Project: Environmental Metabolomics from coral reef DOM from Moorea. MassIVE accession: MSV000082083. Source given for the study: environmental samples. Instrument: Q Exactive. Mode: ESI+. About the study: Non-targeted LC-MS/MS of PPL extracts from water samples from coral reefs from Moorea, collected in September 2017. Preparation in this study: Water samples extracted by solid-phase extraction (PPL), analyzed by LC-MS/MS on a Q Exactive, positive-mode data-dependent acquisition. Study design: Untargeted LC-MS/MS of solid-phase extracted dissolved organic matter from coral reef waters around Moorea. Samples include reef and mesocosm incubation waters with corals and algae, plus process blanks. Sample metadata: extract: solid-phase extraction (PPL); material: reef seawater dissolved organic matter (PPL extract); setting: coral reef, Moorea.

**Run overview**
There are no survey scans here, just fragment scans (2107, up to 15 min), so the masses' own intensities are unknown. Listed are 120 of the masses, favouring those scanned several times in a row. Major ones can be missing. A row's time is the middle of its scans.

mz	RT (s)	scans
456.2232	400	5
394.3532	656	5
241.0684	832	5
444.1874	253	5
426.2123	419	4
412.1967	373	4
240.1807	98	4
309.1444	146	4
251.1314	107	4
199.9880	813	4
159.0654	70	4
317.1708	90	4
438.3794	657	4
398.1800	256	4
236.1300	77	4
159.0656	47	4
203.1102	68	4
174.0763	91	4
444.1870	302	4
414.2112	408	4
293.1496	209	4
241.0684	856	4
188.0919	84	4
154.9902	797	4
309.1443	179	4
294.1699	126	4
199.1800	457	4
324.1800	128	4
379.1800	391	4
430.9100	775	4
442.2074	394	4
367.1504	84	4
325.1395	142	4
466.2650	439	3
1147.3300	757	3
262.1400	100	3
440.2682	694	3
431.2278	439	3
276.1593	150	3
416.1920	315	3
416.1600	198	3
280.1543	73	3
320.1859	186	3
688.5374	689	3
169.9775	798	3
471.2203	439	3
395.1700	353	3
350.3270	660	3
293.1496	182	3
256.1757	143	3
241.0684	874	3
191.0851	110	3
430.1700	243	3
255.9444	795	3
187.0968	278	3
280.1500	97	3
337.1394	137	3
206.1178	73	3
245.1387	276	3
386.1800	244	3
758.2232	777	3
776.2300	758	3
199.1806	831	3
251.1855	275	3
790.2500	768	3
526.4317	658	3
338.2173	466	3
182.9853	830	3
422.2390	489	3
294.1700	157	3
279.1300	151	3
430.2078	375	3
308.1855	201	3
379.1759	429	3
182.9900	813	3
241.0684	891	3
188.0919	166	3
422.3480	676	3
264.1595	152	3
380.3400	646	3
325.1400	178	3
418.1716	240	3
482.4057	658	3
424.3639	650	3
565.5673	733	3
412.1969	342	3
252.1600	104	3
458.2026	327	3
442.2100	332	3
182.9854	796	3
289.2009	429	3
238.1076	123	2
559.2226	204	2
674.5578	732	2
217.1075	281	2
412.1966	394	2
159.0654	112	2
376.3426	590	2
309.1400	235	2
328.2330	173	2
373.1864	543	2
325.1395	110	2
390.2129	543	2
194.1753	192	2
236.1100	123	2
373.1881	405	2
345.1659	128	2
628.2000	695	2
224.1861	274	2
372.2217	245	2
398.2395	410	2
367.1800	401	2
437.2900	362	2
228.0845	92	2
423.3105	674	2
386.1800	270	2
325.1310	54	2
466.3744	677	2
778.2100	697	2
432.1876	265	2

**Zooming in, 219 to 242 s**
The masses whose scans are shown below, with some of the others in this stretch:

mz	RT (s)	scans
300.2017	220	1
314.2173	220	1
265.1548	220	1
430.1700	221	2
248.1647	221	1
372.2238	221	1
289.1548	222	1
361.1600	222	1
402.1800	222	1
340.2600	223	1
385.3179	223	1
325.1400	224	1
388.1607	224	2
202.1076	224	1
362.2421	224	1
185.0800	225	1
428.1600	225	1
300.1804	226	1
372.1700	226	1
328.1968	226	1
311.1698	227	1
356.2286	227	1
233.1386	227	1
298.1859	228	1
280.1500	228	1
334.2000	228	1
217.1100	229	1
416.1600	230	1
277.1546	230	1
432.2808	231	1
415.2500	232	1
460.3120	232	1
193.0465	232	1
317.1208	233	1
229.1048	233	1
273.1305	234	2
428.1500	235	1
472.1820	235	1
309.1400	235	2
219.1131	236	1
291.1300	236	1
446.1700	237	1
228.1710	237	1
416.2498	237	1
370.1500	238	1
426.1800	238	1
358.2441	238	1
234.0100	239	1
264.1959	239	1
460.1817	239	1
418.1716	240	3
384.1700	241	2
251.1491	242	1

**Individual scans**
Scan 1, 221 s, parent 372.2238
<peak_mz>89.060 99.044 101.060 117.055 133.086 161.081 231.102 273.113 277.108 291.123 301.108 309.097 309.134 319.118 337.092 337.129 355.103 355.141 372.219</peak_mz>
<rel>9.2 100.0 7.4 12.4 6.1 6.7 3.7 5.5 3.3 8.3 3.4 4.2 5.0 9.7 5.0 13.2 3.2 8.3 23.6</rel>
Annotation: Ion C15H34NO9+, likely [M+NH4]+ of C15H30O9; structure open. Likely class: Carboxylic acids and derivatives.
Annotated peaks:
  89.060: C4H9O2+
  99.044: C5H7O2+
  101.060: C5H9O2+
  117.055: C5H9O3+
  133.086: C6H13O3+
  161.081: C7H13O4+

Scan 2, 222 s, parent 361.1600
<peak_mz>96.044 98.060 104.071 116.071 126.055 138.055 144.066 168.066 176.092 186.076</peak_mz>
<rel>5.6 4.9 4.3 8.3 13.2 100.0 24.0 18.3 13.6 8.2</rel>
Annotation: Ion formula probably C15H25N2O8+.
Annotated peaks:
  96.044: C5H6NO+
  98.060: C5H8NO+
  104.071: C4H10NO2+
  116.071: C5H10NO2+
  126.055: C6H8NO2+
  138.055: C7H8NO2+
  144.066: C6H10NO3+
  168.066: C8H10NO3+
  176.092: C7H14NO4+
  186.076: C8H12NO4+
Ranked candidates:
  9% COC(=O)C(C)NC(=O)C(C)OC1C(O)C2COC(O2)C1NC(C)=O as [M+H]+ (in silico)
  4% COC(=O)C(C)NC(=O)C(C)OC1C(O)C(CO)OC(O)C1NC(C)=O as [M+H-H2O]+ (in silico)
  87% none of these

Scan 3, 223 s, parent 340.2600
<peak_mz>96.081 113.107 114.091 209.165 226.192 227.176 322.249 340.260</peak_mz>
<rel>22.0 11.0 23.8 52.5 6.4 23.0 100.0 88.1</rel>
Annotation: The ion is C18H34N3O3+. Likely class: Lactams.
Annotated peaks:
  96.081: C6H10N+
  113.107: C6H13N2+
  114.091: C6H12NO+
  209.165: C12H21N2O+
  226.192: C12H24N3O+
  227.176: C12H23N2O2+
  322.249: C18H32N3O2+ (loss of H2O)
  340.260: precursor

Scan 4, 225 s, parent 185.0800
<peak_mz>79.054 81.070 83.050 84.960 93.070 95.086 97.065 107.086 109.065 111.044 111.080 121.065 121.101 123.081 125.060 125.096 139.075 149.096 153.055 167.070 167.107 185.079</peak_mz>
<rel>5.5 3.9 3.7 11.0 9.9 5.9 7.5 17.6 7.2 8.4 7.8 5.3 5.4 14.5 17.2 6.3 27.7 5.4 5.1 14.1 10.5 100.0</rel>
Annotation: Neutral losses: H2O to 167.070, CH2O2 to 139.075, C2H4O2 to 125.060, C2H2O3 to 111.080. Small ions: 153.055 C8H9O3+, 125.096 C8H13O+, 125.060 C7H9O2+, 123.081 C8H11O+, 121.065 C8H9O+, 111.080 C7H11O+, 111.044 C6H7O2+, 109.065 C7H9O+, 107.086 C8H11+, 97.065 C6H9O+, 95.086 C7H11+, 93.070 C7H9+, 83.050 C5H7O+, 81.070 C6H9+, 79.054 C6H7+. Formula: undetermined. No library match.

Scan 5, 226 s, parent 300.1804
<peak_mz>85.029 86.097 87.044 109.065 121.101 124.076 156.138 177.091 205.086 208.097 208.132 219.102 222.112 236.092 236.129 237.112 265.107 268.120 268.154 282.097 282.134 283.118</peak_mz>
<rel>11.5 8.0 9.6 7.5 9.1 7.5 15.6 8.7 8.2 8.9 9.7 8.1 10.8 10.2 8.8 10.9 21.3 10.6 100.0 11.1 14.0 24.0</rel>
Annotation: Ion formula probably C15H26NO5+. A better scan would help confirm this.
Annotated peaks:
  85.029: C4H5O2+
  86.097: C5H12N+
  87.044: C4H7O2+
  109.065: C7H9O+
  121.101: C9H13+
  124.076: C7H10NO+
  156.138: C9H18NO+
  205.086: C12H13O3+
  219.102: C13H15O3+
  237.112: C13H17O4+
  268.154: C14H22NO4+ (loss of CH4O)

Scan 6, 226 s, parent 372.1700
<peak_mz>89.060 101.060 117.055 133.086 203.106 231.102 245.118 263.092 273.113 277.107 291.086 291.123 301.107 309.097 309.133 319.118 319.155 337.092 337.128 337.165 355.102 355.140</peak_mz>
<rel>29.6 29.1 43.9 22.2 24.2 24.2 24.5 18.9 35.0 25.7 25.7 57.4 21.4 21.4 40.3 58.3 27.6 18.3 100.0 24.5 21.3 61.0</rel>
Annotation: Likely calcium adduct ion: CaC16H30NO6+.

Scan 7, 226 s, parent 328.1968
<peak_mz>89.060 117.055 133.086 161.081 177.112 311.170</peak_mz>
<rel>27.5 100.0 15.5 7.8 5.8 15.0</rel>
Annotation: [M+NH4]+ of C13H26O8, probably COC(=O)COCCOCCOCCOCCOCCO. Likely class: Carboxylic acids and derivatives.
Annotated peaks:
  89.060: C4H9O2+
  117.055: C5H9O3+
  133.086: C6H13O3+
  161.081: C7H13O4+
  177.112: C8H17O4+
  311.170: C13H27O8+ (loss of NH3)
Ranked candidates for C13H26O8 [M+NH4]+:
  73% COC(=O)COCCOCCOCCOCCOCCO
  27% none of these

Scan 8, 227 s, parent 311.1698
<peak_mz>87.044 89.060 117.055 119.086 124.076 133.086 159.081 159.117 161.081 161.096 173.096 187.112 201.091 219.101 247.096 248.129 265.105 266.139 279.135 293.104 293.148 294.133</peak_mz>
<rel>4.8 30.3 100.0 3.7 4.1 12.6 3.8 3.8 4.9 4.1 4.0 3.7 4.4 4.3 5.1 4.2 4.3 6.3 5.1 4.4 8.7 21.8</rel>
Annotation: Appears at about the same time as scan 7, and the two masses fit one molecule, C13H26O8, as [M+NH4]+ there and [M+H]+ here. Tentatively COC(=O)COCCOCCOCCOCCOCCO or a related isomer (C13H26O8, [M+H]+).
Annotated peaks:
  87.044: C4H7O2+
  89.060: C4H9O2+
  117.055: C5H9O3+
  133.086: C6H13O3+
  161.081: C7H13O4+
  161.096: C11H13O+
Ranked candidates for C13H26O8 [M+H]+:
  21% COC(=O)COCCOCCOCCOCCOCCO
  79% none of these

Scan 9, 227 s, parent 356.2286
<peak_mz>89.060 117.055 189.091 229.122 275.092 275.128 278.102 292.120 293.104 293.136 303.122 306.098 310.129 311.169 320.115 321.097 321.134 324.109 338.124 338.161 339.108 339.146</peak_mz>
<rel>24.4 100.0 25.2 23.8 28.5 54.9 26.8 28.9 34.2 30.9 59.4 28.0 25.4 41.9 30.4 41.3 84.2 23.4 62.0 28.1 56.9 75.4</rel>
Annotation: Neutral losses: C2H7N to 311.169. Small ions: 117.055 C5H9O3+, 89.060 C4H9O2+. Often a marker: 89.060 (polyethylene glycol unit); isomers are possible. Formula: undetermined. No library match.

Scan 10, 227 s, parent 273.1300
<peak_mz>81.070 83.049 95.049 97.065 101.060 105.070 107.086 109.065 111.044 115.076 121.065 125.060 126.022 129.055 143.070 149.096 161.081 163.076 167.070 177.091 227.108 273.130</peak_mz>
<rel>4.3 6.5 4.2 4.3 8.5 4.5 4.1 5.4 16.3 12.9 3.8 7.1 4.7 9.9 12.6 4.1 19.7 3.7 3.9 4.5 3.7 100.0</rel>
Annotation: Small ions: 161.081 C7H13O4+, 149.096 C10H13O+, 121.065 C8H9O+, 115.076 C6H11O2+, 109.065 C7H9O+, 107.086 C8H11+, 105.070 C8H9+, 101.060 C5H9O2+, 97.065 C6H9O+, 95.049 C6H7O+, 83.049 C5H7O+, 81.070 C6H9+. Formula: undetermined. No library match.

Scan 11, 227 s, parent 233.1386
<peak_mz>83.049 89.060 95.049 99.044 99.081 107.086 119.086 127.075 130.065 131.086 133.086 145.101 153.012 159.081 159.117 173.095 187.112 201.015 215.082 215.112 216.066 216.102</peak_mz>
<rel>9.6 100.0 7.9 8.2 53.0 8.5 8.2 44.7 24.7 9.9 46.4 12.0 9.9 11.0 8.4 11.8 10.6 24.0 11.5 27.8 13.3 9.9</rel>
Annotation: Small ions: 133.086 C6H13O3+, 130.065 C9H8N+, 127.075 C7H11O2+, 99.081 C6H11O+, 99.044 C5H7O2+, 89.060 C4H9O2+, 83.049 C5H7O+. Often a marker: 133.086 (polyethylene glycol unit), 130.065 (indole methylene), 89.060 (polyethylene glycol unit); isomers are possible. Tentative formulas, best first: C11H21O5+, score 0.33. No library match.

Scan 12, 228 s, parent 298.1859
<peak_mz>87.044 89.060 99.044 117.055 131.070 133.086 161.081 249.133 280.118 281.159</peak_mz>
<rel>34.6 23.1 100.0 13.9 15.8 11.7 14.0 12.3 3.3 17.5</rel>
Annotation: Ion C12H28NO7+, likely [M+NH4]+ of C12H24O7; structure open.
Annotated peaks:
  87.044: C4H7O2+
  89.060: C4H9O2+
  99.044: C5H7O2+
  117.055: C5H9O3+
  131.070: C6H11O3+
  133.086: C6H13O3+
  161.081: C7H13O4+
  249.133: C11H21O6+
  281.159: C12H25O7+ (loss of NH3)

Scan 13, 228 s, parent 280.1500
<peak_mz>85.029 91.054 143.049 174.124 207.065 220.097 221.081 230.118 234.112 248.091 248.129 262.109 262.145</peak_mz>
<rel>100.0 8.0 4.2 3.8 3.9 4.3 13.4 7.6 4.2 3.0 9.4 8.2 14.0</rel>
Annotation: Small ions: 85.029 C4H5O2+. Formula: undetermined. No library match.

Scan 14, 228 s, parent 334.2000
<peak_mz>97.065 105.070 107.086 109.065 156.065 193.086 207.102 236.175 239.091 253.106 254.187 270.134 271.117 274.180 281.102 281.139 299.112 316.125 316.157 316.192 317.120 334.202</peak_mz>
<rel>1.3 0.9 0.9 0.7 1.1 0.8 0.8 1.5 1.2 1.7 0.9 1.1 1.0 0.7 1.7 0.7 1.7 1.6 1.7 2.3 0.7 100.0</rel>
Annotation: The ion is C19H28NO4+. A better scan would help confirm this.

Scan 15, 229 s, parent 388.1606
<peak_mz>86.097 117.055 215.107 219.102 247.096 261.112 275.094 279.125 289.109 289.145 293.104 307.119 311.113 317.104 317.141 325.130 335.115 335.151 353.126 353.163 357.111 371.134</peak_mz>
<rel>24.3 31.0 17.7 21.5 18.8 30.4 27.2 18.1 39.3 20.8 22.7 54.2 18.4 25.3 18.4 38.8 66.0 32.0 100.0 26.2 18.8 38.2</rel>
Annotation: The ion is C17H26NO9+.

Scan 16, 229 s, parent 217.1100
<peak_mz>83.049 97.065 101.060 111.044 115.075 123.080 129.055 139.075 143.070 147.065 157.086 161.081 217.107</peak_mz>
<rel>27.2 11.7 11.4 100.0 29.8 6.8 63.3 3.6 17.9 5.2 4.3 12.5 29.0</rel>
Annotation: Ion C10H17O5+, likely [M+H]+ of C10H16O5; structure open.
Annotated peaks:
  83.049: C5H7O+
  97.065: C6H9O+
  101.060: C5H9O2+
  111.044: C6H7O2+
  115.075: C6H11O2+
  123.080: C8H11O+ (loss of C2H6O4)
  129.055: C6H9O3+ (loss of C4H8O2)
  143.070: C7H11O3+ (loss of C3H6O2)
  147.065: C6H11O4+ (loss of C4H6O)
  157.086: C8H13O3+ (loss of C2H4O2)
  161.081: C7H13O4+ (loss of C3H4O)
  217.107: precursor

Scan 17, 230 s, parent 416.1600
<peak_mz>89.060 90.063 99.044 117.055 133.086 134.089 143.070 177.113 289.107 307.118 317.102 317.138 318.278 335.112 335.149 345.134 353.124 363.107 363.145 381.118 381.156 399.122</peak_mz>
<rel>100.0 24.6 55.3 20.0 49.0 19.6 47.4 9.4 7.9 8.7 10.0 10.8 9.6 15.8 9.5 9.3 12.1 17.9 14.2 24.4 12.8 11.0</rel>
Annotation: Small ions: 143.070 C7H11O3+, 133.086 C6H13O3+, 117.055 C5H9O3+, 99.044 C5H7O2+, 89.060 C4H9O2+. Often a marker: 133.086 (polyethylene glycol unit), 89.060 (polyethylene glycol unit); isomers are possible. Formula: undetermined. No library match.

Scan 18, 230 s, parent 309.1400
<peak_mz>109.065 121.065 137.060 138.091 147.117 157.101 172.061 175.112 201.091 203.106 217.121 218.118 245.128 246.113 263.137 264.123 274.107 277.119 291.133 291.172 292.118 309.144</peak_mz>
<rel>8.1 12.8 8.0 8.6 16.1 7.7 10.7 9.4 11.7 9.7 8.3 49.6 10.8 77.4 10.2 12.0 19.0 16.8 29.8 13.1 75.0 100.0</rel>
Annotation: Likely calcium adduct ion: CaC10H27N3O3S+.

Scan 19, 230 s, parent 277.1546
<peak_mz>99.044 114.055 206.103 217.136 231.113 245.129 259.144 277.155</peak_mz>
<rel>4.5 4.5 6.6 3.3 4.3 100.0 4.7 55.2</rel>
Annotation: Ion formula probably C15H21N2O3+. Another ion of the same compound would help confirm this.
Annotated peaks:
  99.044: C5H7O2+
  114.055: C5H8NO2+
  231.113: C13H15N2O2+ (loss of C2H6O)
  245.129: C14H17N2O2+ (loss of CH4O)
  259.144: C15H19N2O2+ (loss of H2O)
  277.155: precursor

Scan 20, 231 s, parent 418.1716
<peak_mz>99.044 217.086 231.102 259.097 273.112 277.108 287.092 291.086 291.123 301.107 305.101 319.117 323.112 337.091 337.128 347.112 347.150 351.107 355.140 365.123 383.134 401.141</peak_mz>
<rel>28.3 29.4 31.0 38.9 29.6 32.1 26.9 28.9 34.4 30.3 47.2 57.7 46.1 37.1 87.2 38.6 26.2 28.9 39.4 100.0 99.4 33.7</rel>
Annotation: Ion C18H28NO10+, likely [M+NH4]+ of C18H24O10; structure open.
Annotated peaks:
  99.044: C5H7O2+
  217.086: C13H13O3+
  259.097: C15H15O4+
  273.112: C16H17O4+
  277.108: C15H17O5+
  287.092: C16H15O5+
  291.086: C15H15O6+
  291.123: C16H19O5+
  301.107: C17H17O5+
  305.101: C16H17O6+
  319.117: C17H19O6+
  323.112: C16H19O7+
  337.091: C16H17O8+
  337.128: C17H21O7+
  347.112: C18H19O7+
  351.107: C17H19O8+
  355.140: C17H23O8+ (loss of CH5NO2)
  365.123: C18H21O8+ (loss of 2 H2O + NH3)
  383.134: C18H23O9+ (loss of H2O + NH3)

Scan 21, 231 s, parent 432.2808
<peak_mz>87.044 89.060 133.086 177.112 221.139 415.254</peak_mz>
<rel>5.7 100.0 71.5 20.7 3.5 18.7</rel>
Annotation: [M+NH4]+ of C18H38O10, probably Nonaethylene glycol, OCCOCCOCCOCCOCCOCCOCCOCCOCCO. Likely class: Organooxygen compounds.
Annotated peaks:
  87.044: C4H7O2+
  89.060: C4H9O2+
  133.086: C6H13O3+
  177.112: C8H17O4+
  415.254: C18H39O10+ (loss of NH3)
Ranked candidates for C18H38O10 [M+NH4]+:
  88% Nonaethylene glycol, OCCOCCOCCOCCOCCOCCOCCOCCOCCO
  12% none of these

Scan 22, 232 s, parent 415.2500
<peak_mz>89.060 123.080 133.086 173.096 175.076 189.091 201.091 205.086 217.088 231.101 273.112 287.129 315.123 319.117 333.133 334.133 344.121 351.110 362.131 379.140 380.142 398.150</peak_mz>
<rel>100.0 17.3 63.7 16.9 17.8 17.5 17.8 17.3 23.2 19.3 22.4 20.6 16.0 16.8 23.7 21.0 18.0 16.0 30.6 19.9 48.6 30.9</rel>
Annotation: Small ions: 133.086 C6H13O3+, 123.080 C8H11O+, 89.060 C4H9O2+. Often a marker: 133.086 (polyethylene glycol unit), 89.060 (polyethylene glycol unit); isomers are possible. Formula: undetermined. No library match.

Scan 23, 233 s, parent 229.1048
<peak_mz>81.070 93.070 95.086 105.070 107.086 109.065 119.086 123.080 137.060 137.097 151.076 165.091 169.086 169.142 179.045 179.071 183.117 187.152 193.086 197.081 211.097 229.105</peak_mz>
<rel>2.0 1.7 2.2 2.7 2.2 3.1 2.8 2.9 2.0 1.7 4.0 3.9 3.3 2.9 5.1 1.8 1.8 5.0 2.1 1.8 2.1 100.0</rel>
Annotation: Ion C9H18NaO5+, likely [M+Na]+ of C9H18O5; structure open.
Annotated peaks:
  81.070: C6H9+
  93.070: C7H9+
  95.086: C7H11+
  105.070: C8H9+
  107.086: C8H11+
  109.065: C7H9O+
  119.086: C9H11+
  123.080: C8H11O+
  137.060: C8H9O2+
  137.097: C9H13O+
  151.076: C9H11O2+
  169.086: C9H13O3+
  229.105: precursor

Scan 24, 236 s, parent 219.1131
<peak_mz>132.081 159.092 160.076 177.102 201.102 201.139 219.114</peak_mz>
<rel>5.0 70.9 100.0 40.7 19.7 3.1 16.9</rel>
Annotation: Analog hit: C5:0 Serotonin | CCCCC(=O)NCCc1c[nH]c2ccc(O)cc12 | [M+H]+ | delta -42.0470 | -C3H6. Likely C12H14N2O2, observed as [M+H]+.
Annotated peaks:
  132.081: C9H10N+ (loss of C3H5NO2)
  159.092: C10H11N2+ (loss of C2H4O2)
  160.076: C10H10NO+ (loss of C2H5NO)
  177.102: C10H13N2O+ (loss of C2H2O)
  201.102: C12H13N2O+ (loss of H2O)
  219.114: precursor

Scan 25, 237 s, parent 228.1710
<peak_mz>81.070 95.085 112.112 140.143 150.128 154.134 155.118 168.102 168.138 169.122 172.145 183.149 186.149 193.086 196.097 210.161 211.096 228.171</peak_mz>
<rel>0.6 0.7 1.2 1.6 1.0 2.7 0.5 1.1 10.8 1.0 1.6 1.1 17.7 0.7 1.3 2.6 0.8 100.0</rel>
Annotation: Ion C11H22N3O2+, likely [M+H]+ of C11H21N3O2; structure open.
Annotated peaks:
  112.112: C7H14N+
  140.143: C9H18N+ (loss of C2H4N2O2)
  150.128: C10H16N+ (loss of CH6N2O2)
  154.134: C8H16N3+ (loss of C3H6O2)
  168.102: C9H14NO2+ (loss of C2H8N2)
  168.138: C10H18NO+ (loss of CH4N2O)
  169.122: C10H17O2+ (loss of CH5N3)
  172.145: C8H18N3O+ (loss of C3H4O)
  183.149: C10H19N2O+ (loss of CH3NO)
  186.149: C10H20NO2+ (loss of CH2N2)
  210.161: C11H20N3O+ (loss of H2O)
  228.171: precursor

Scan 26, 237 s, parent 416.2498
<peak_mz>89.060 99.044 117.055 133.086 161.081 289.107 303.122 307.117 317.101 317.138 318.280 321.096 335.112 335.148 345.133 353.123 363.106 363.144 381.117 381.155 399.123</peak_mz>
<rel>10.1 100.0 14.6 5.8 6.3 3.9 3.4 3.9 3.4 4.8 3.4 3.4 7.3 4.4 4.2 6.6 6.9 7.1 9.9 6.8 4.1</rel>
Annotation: Ion C17H38NO10+, likely [M+NH4]+ of C17H34O10; structure open.
Annotated peaks:
  89.060: C4H9O2+
  99.044: C5H7O2+
  117.055: C5H9O3+
  133.086: C6H13O3+
  161.081: C7H13O4+

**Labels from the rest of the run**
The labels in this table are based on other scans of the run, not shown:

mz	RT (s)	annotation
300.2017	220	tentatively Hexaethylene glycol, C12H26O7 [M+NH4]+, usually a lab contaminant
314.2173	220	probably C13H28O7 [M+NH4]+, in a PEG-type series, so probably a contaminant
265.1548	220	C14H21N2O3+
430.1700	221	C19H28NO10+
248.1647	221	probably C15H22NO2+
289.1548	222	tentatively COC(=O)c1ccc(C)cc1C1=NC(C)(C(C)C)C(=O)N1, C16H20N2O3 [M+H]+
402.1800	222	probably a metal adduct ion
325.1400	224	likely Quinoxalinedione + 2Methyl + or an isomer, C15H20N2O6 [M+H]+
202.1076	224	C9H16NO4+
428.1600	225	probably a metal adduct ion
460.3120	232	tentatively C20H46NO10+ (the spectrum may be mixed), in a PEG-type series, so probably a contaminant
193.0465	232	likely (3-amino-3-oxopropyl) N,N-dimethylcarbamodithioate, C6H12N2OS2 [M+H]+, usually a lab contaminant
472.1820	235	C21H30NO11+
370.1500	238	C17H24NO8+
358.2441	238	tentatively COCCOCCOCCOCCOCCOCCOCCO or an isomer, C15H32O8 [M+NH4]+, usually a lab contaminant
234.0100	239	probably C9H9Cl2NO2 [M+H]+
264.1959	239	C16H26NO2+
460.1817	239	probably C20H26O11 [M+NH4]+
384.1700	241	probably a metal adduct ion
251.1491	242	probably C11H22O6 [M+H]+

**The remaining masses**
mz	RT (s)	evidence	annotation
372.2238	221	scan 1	probably C15H30O9 [M+NH4]+
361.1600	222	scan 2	tentatively C15H25N2O8+
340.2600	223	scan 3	C18H34N3O3+
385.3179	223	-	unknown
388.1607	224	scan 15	probably C17H26NO9+
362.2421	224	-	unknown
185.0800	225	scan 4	unknown
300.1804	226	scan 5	tentatively C15H26NO5+
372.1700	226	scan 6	probably a calcium adduct ion
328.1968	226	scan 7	likely COC(=O)COCCOCCOCCOCCOCCO, C13H26O8 [M+NH4]+, usually a lab contaminant
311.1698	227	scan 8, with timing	probably [M+H]+ of the molecule that gives 328.1968 (likely COC(=O)COCCOCCOCCOCCOCCO), usually a lab contaminant
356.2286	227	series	probably an ethoxylated polymer, in a series with steps of C2H4O
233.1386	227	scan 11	unknown
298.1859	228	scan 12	probably C12H24O7 [M+NH4]+, in a PEG-type series, so probably a contaminant
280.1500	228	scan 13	unknown
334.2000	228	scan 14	probably C19H28NO4+
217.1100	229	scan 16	probably C10H16O5 [M+H]+
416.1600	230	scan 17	unknown
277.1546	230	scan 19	tentatively C15H21N2O3+
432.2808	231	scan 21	likely Nonaethylene glycol, C18H38O10 [M+NH4]+, usually a lab contaminant
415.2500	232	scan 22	unknown
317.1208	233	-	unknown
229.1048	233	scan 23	probably C9H18O5 [M+Na]+
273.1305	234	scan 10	unknown
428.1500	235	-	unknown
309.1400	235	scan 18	probably a calcium adduct ion
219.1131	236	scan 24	probably C12H14N2O2 [M+H]+
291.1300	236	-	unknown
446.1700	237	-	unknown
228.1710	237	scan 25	probably C11H21N3O2 [M+H]+
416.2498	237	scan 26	probably C17H34O10 [M+NH4]+
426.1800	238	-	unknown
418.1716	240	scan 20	probably C18H24O10 [M+NH4]+

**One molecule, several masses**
- At 226 s, 2 masses probably come from one molecule, likely COC(=O)COCCOCCOCCOCCOCCO (C13H26O8), usually a lab contaminant: 328.1968 [M+NH4]+ and 311.1698 [M+H]+.